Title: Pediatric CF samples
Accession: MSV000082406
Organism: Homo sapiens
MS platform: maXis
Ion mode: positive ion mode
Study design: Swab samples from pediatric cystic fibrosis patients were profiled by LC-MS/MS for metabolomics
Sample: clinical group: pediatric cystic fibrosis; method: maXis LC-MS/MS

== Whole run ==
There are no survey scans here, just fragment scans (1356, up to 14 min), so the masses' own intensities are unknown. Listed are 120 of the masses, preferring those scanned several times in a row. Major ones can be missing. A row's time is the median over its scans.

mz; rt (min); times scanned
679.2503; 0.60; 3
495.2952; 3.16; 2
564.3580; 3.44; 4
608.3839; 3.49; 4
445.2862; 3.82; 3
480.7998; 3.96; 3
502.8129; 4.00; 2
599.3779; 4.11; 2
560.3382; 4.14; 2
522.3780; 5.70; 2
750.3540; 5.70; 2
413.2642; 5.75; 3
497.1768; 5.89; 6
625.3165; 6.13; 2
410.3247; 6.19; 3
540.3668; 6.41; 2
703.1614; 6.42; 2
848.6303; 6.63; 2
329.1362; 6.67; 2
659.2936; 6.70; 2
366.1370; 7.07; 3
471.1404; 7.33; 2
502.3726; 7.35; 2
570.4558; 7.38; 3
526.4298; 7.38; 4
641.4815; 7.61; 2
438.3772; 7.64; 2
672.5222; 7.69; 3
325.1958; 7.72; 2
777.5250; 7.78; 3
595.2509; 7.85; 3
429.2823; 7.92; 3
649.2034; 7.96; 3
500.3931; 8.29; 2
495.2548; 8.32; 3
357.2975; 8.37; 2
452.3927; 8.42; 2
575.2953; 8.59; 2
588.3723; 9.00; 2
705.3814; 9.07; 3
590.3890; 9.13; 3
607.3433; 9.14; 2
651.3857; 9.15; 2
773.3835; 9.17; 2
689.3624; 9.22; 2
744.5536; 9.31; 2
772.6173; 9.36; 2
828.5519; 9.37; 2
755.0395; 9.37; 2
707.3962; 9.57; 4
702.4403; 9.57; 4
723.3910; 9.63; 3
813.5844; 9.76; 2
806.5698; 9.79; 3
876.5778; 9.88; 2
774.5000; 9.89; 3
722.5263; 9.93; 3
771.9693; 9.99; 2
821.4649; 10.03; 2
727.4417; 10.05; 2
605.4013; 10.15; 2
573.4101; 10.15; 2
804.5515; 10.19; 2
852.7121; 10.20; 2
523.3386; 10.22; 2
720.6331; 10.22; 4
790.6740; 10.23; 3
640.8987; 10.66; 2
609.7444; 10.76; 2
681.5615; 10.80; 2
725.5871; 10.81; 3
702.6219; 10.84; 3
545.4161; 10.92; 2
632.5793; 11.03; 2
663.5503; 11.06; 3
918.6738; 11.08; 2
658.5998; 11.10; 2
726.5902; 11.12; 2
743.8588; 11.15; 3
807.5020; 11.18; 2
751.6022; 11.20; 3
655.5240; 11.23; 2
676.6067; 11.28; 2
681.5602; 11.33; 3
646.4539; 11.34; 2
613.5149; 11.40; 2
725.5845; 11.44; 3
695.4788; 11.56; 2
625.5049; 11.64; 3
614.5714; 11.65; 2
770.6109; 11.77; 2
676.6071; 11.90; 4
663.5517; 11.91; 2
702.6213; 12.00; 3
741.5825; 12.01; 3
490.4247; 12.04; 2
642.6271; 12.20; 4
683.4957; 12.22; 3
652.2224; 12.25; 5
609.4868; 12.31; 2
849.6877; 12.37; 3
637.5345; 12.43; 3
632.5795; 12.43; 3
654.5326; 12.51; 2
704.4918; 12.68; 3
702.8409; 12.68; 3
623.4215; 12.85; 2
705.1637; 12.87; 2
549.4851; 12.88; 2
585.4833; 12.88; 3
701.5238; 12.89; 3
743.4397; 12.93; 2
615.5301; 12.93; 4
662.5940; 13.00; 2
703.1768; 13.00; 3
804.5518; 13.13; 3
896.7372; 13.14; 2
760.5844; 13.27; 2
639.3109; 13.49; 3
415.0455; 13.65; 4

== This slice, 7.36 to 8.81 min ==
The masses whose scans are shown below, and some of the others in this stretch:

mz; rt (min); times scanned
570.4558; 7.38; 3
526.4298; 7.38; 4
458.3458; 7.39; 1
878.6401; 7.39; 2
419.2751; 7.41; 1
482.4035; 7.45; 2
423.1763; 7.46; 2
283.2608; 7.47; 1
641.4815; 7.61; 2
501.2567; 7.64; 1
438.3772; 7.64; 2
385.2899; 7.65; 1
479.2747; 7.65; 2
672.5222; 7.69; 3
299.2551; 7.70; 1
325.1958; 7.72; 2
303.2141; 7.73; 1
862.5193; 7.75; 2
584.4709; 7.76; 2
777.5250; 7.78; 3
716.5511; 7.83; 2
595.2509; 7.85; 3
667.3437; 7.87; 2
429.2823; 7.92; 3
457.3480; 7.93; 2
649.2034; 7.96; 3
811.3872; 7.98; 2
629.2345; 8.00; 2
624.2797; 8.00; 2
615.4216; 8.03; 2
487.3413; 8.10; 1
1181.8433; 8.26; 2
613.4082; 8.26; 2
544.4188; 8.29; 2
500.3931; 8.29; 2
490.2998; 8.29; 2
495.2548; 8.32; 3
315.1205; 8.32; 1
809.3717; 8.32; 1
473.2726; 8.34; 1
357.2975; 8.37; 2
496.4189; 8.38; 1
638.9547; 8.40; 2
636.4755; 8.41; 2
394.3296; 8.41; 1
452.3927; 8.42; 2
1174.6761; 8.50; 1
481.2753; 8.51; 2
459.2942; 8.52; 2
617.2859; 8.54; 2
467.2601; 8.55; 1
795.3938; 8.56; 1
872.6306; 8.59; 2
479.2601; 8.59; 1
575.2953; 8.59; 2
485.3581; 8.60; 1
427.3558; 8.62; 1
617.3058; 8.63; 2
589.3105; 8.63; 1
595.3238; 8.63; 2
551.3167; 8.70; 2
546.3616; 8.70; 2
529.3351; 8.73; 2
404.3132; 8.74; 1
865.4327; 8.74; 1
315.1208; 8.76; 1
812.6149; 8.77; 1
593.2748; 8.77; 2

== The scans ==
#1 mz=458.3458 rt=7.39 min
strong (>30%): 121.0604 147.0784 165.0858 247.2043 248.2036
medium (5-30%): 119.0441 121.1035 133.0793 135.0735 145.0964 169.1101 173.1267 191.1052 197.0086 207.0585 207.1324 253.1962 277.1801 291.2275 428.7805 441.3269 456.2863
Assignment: Small ions: 145.0964 C6H13N2O2+.

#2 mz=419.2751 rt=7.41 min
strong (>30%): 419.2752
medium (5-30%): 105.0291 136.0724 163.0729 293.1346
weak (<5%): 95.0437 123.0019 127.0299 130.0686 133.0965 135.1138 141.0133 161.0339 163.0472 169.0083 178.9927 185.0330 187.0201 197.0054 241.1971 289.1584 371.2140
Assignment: Ion formula probably C23H40NaO5+. The call may need more than this one scan.

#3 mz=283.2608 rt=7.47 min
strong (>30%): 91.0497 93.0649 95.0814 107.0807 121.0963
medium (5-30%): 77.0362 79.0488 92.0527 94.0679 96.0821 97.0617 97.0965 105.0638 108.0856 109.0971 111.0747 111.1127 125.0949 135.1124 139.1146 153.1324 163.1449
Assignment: Ion formula probably C18H35O2+. This scan alone may not settle the call. Much of the strong signal is not assigned to this ion.

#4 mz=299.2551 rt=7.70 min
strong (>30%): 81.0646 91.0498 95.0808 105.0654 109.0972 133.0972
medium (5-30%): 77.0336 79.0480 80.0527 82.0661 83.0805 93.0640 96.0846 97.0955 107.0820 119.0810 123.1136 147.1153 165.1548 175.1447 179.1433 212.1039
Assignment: Unknown.

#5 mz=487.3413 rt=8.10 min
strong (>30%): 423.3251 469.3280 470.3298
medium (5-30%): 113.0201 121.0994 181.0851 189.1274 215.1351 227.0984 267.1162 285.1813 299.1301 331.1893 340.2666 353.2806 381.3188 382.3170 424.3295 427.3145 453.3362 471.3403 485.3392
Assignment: Composition C30H47O5+; not identified further. Confidence 0.99.
Assigned peaks: m/z 181.0851 C10H13O3+; m/z 189.1274 C13H17O+; m/z 331.1893 C20H27O4+; m/z 423.3251 C29H43O2+ loss of CH2O2 + H2O; m/z 469.3280 C30H45O4+ loss of H2O

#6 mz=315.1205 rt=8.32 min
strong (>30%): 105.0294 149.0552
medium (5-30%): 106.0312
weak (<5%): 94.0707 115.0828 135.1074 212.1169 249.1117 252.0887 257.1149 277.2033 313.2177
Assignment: Composition C18H19O5+; not identified further. This scan alone may not settle the call. Much of the strong signal is not assigned to this ion.

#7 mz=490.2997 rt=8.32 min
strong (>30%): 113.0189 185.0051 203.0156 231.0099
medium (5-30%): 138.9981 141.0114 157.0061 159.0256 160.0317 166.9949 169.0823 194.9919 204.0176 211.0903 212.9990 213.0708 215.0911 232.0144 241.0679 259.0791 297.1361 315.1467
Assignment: Ion formula probably C24H44NO9+. This scan alone may not settle the call. Much of the strong signal is not assigned to this ion.

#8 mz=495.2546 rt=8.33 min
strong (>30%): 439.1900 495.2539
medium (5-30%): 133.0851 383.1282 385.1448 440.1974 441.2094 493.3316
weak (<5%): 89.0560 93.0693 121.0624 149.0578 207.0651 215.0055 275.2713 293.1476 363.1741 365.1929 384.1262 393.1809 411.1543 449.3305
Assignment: Ion formula probably C24H40NaO9+. This ion alone may not settle the call.

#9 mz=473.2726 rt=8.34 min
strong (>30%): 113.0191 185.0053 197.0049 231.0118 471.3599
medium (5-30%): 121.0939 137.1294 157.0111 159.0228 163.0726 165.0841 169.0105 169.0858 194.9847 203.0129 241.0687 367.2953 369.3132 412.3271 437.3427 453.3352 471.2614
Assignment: Ion formula probably C24H41O9+. This ion alone may not settle the call. Much of the strong signal is not assigned to this ion.

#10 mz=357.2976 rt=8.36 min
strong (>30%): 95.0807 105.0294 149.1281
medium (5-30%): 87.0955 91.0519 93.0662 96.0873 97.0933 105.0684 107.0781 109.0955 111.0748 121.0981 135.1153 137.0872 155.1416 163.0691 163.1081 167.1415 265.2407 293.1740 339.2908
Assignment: Ion formula probably C21H41O4+. This scan alone may not settle the call. Much of the strong signal is not assigned to this ion.

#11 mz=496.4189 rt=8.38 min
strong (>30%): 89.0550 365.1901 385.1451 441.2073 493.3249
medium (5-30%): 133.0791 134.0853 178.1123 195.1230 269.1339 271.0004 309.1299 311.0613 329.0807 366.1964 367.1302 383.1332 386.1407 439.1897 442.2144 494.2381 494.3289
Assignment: Ion formula probably C26H58NO7+. This scan alone may not settle the call. Much of the strong signal is not assigned to this ion.

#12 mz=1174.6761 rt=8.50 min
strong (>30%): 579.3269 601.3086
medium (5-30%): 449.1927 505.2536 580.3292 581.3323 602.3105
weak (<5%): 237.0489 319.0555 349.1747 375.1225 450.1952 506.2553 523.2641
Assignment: Ion formula probably C56H106NO20P2+. This ion alone may not settle the call. Much of the strong signal is not assigned to this ion.

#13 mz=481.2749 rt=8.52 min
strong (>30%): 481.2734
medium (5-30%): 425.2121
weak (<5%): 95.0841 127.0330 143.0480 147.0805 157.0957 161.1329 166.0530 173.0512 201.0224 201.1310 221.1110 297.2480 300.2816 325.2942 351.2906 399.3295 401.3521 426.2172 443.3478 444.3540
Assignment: Likely formula C24H42O8 ([M+Na]+, ion C24H42NaO8+). This ion alone may not settle the call. Confidence 0.89.
Assigned peaks: m/z 143.0480 C10H7O+; m/z 147.0805 C10H11O+; m/z 161.1329 C12H17+; m/z 425.2121 C20H34NaO8+ loss of C4H8; m/z 481.2734 C24H42NaO8+ (precursor)

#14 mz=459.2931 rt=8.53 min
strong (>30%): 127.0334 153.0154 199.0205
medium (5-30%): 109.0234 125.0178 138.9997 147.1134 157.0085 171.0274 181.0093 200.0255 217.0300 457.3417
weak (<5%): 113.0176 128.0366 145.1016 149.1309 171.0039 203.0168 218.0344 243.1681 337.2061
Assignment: Elutes with scan 13, and the two masses fit one molecule, C24H42O8, as [M+Na]+ there and [M+H]+ here. The ion is then C24H43O8+.

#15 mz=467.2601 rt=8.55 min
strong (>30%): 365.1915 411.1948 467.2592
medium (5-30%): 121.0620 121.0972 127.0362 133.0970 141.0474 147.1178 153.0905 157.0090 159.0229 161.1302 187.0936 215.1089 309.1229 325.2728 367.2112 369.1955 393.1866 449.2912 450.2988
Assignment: Ion formula probably C23H40NaO8+. Confidence 0.59.
Assigned peaks: m/z 121.0620 C6H10NaO+; m/z 127.0362 C4H8NaO3+; m/z 153.0905 C9H13O2+; m/z 187.0936 C7H16NaO4+; m/z 325.2728 C20H37O3+; m/z 365.1915 C18H30NaO6+; m/z 367.2112 C20H31O6+; m/z 393.1866 C19H30NaO7+ loss of C4H10O; m/z 467.2592 C23H40NaO8+ (precursor)

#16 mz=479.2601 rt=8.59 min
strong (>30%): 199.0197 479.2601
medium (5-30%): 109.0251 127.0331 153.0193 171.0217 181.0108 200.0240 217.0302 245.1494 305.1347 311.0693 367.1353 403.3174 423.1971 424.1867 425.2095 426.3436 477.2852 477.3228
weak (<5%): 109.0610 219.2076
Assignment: Ion formula probably C24H40NaO8+. Confidence 0.69.
Assigned peaks: m/z 109.0251 C4H6NaO2+; m/z 181.0108 C6H6NaO5+; m/z 199.0197 C6H8NaO6+; m/z 217.0302 C6H10NaO7+; m/z 245.1494 C14H22NaO2+; m/z 305.1347 C15H22NaO5+; m/z 367.1353 C16H24NaO8+; m/z 423.1971 C20H32NaO8+ loss of C4H8; m/z 479.2601 C24H40NaO8+ (precursor)

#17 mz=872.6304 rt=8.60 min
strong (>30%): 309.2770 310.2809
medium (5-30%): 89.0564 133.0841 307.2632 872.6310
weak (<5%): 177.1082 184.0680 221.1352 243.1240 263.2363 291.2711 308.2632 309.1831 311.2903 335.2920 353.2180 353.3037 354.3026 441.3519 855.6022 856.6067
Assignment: Likely formula C44H86O15 ([M+NH4]+, ion C44H90NO15+). Confidence 0.77.
Assigned peaks: m/z 307.2632 C20H35O2+; m/z 309.2770 C20H37O2+; m/z 872.6310 C44H90NO15+ (precursor)
Ranked candidates for C44H86O15 [M+NH4]+: CCCCCCCCC=CCCCCCCCC(=O)OCCOCCOCCOCCOCCOCCOCCOCCOCCOCCOCCOCCOCCO (in silico) 0.20; something else 0.80

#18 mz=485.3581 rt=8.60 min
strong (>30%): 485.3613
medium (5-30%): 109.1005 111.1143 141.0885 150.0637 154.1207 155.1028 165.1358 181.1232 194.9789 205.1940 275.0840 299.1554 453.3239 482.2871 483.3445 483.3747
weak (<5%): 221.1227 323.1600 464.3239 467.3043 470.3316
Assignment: Ion formula probably C29H50NaO4+. This ion alone may not settle the call.

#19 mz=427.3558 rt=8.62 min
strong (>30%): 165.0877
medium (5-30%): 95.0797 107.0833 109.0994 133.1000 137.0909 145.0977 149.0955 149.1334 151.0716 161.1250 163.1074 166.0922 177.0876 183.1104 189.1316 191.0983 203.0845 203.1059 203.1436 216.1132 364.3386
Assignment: Ion formula probably C29H47O2+. Much of the strong signal is not assigned to this ion.

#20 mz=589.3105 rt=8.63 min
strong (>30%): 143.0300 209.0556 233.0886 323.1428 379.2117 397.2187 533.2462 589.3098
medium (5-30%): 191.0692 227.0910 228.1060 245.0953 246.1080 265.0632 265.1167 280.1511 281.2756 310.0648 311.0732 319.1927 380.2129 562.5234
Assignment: Formula candidates: C31H45N2O9+, score 0.14. Mass differences fit C4H8 to 533.2462.

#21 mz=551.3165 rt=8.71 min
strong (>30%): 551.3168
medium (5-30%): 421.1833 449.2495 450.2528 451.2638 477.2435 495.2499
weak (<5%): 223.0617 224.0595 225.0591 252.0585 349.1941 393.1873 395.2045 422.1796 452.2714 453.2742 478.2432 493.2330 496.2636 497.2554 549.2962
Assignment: Likely formula C28H48O9 ([M+Na]+, ion C28H48NaO9+). This ion alone may not settle the call. Confidence 0.76.
Assigned peaks: m/z 225.0591 C7H13O8+; m/z 393.1873 C19H30NaO7+; m/z 421.1833 C20H30NaO8+; m/z 449.2495 C23H38NaO7+; m/z 451.2638 C23H40NaO7+; m/z 477.2435 C24H38NaO8+ loss of C4H10O; m/z 496.2636 C24H41NaO9+•; m/z 551.3168 C28H48NaO9+ (precursor)

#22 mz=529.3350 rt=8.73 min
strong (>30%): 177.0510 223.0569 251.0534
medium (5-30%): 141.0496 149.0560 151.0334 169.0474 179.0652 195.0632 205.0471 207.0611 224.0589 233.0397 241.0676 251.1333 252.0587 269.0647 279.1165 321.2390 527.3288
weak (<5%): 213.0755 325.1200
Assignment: Elutes with scan 21, and the two masses fit one molecule, C28H48O9, as [M+Na]+ there and [M+H]+ here. So this ion is probably C28H49O9+.

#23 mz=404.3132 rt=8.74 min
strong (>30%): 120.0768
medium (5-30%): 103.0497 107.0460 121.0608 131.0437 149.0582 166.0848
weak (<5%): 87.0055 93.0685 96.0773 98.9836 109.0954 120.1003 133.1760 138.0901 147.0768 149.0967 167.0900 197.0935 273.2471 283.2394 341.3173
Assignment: [M+H]+ of C25H41NO3; a weak lead is Phe-C16:0, CCCCCCCCCCCCCCCC(=O)NC(Cc1ccccc1)C(=O)O or something close to it. Confidence 0.58.
Assigned peaks: m/z 138.0901 C8H12NO+; m/z 166.0848 C9H12NO2+
Ranked candidates for C25H41NO3 [M+H]+: Phe-C16:0, CCCCCCCCCCCCCCCC(=O)NC(Cc1ccccc1)C(=O)O 0.43; PABA-C18:0, CCCCCCCCCCCCCCCCCC(=O)Nc1ccc(C(=O)O)cc1 0.19; something else 0.38

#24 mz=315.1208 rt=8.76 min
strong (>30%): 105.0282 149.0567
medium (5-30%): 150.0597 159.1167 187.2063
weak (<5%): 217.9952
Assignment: Composition C18H19O5+; not identified further. This scan alone may not settle the call. Much of the strong signal is not assigned to this ion.

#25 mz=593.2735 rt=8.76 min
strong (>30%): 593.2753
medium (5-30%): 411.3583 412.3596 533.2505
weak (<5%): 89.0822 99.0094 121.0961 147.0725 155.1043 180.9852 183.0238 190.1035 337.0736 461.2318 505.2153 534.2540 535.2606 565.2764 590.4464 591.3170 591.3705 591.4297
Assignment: Mass differences fit C2H4O2 to 533.2505, C5H8O4 to 461.2318. Small ions: 121.0961 C4H13N2O2+.

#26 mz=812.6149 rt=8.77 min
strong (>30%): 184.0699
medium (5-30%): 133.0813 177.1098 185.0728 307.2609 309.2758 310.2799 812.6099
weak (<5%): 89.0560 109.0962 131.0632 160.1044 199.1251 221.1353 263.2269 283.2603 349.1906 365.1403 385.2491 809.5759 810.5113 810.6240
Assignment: Ion formula probably C46H87NO8P+.

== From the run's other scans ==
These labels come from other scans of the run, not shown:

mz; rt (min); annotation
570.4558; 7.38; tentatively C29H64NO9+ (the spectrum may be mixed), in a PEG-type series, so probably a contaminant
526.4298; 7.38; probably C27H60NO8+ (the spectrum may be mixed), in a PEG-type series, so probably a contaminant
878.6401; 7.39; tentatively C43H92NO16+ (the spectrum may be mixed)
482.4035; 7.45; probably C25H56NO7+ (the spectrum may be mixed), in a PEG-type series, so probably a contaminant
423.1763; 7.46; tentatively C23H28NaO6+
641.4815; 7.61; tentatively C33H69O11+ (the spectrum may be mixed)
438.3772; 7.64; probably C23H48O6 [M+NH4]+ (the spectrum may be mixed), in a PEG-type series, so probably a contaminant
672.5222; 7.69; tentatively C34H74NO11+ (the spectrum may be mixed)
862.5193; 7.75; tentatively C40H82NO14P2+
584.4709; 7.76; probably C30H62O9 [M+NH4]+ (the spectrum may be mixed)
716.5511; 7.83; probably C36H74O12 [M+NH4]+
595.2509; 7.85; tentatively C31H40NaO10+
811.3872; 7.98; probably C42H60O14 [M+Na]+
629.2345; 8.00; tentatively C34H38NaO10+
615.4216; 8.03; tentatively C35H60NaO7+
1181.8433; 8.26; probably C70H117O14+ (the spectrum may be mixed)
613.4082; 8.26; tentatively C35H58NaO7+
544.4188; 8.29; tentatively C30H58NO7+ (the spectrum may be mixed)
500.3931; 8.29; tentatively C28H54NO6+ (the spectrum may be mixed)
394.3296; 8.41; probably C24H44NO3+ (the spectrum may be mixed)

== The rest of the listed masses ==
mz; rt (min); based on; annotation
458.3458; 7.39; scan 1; unknown
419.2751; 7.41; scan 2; tentatively C23H40NaO5+
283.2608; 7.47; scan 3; tentatively C18H35O2+ (the spectrum may be mixed)
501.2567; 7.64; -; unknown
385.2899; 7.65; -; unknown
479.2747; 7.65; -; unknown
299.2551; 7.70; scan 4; unknown
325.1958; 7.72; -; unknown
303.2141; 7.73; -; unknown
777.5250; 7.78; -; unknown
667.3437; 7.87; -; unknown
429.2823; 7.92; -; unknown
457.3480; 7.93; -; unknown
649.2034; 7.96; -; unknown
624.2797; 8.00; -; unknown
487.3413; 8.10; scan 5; C30H47O5+
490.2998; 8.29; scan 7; tentatively C24H44NO9+ (the spectrum may be mixed)
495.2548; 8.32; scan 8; tentatively C24H40NaO9+
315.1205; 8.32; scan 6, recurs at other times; probably C18H19O5+ (the spectrum may be mixed) (perhaps background, or a peak's tail)
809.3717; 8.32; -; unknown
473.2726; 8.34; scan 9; tentatively C24H41O9+ (the spectrum may be mixed)
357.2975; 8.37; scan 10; tentatively C21H41O4+ (the spectrum may be mixed)
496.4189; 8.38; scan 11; tentatively C26H58NO7+ (the spectrum may be mixed)
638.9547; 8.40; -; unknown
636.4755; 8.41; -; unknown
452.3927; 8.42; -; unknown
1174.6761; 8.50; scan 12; tentatively C56H106NO20P2+ (the spectrum may be mixed)
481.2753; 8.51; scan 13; probably C24H42O8 [M+Na]+
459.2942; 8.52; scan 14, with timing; probably [M+H]+ of the molecule that gives 481.2753 (C24H42O8)
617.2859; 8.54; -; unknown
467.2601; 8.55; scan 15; tentatively C23H40NaO8+
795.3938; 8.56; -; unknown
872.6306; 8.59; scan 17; probably C44H86O15 [M+NH4]+
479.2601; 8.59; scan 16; tentatively C24H40NaO8+
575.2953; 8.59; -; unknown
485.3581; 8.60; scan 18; tentatively C29H50NaO4+
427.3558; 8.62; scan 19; tentatively C29H47O2+ (the spectrum may be mixed)
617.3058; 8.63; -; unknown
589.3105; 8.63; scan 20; unknown
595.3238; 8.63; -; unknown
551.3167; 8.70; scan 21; probably C28H48O9 [M+Na]+
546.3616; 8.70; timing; probably [M+NH4]+ of the molecule that gives 551.3167 (C28H48O9)
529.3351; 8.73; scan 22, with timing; probably [M+H]+ of the molecule that gives 551.3167 (C28H48O9)
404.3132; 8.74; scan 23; tentatively Phe-C16:0 or an isomer, C25H41NO3 [M+H]+
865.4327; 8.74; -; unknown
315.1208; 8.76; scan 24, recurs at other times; probably C18H19O5+ (the spectrum may be mixed) (perhaps background, or a peak's tail)
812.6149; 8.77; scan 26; tentatively C46H87NO8P+
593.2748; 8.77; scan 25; unknown

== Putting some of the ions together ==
- At 8.51 min, 2 masses probably come from one molecule, C24H42O8: 481.2753 [M+Na]+ and 459.2942 [M+H]+.
- At 8.70 min, 3 masses probably come from one molecule, C28H48O9: 551.3167 [M+Na]+, 529.3351 [M+H]+ and 546.3616 [M+NH4]+.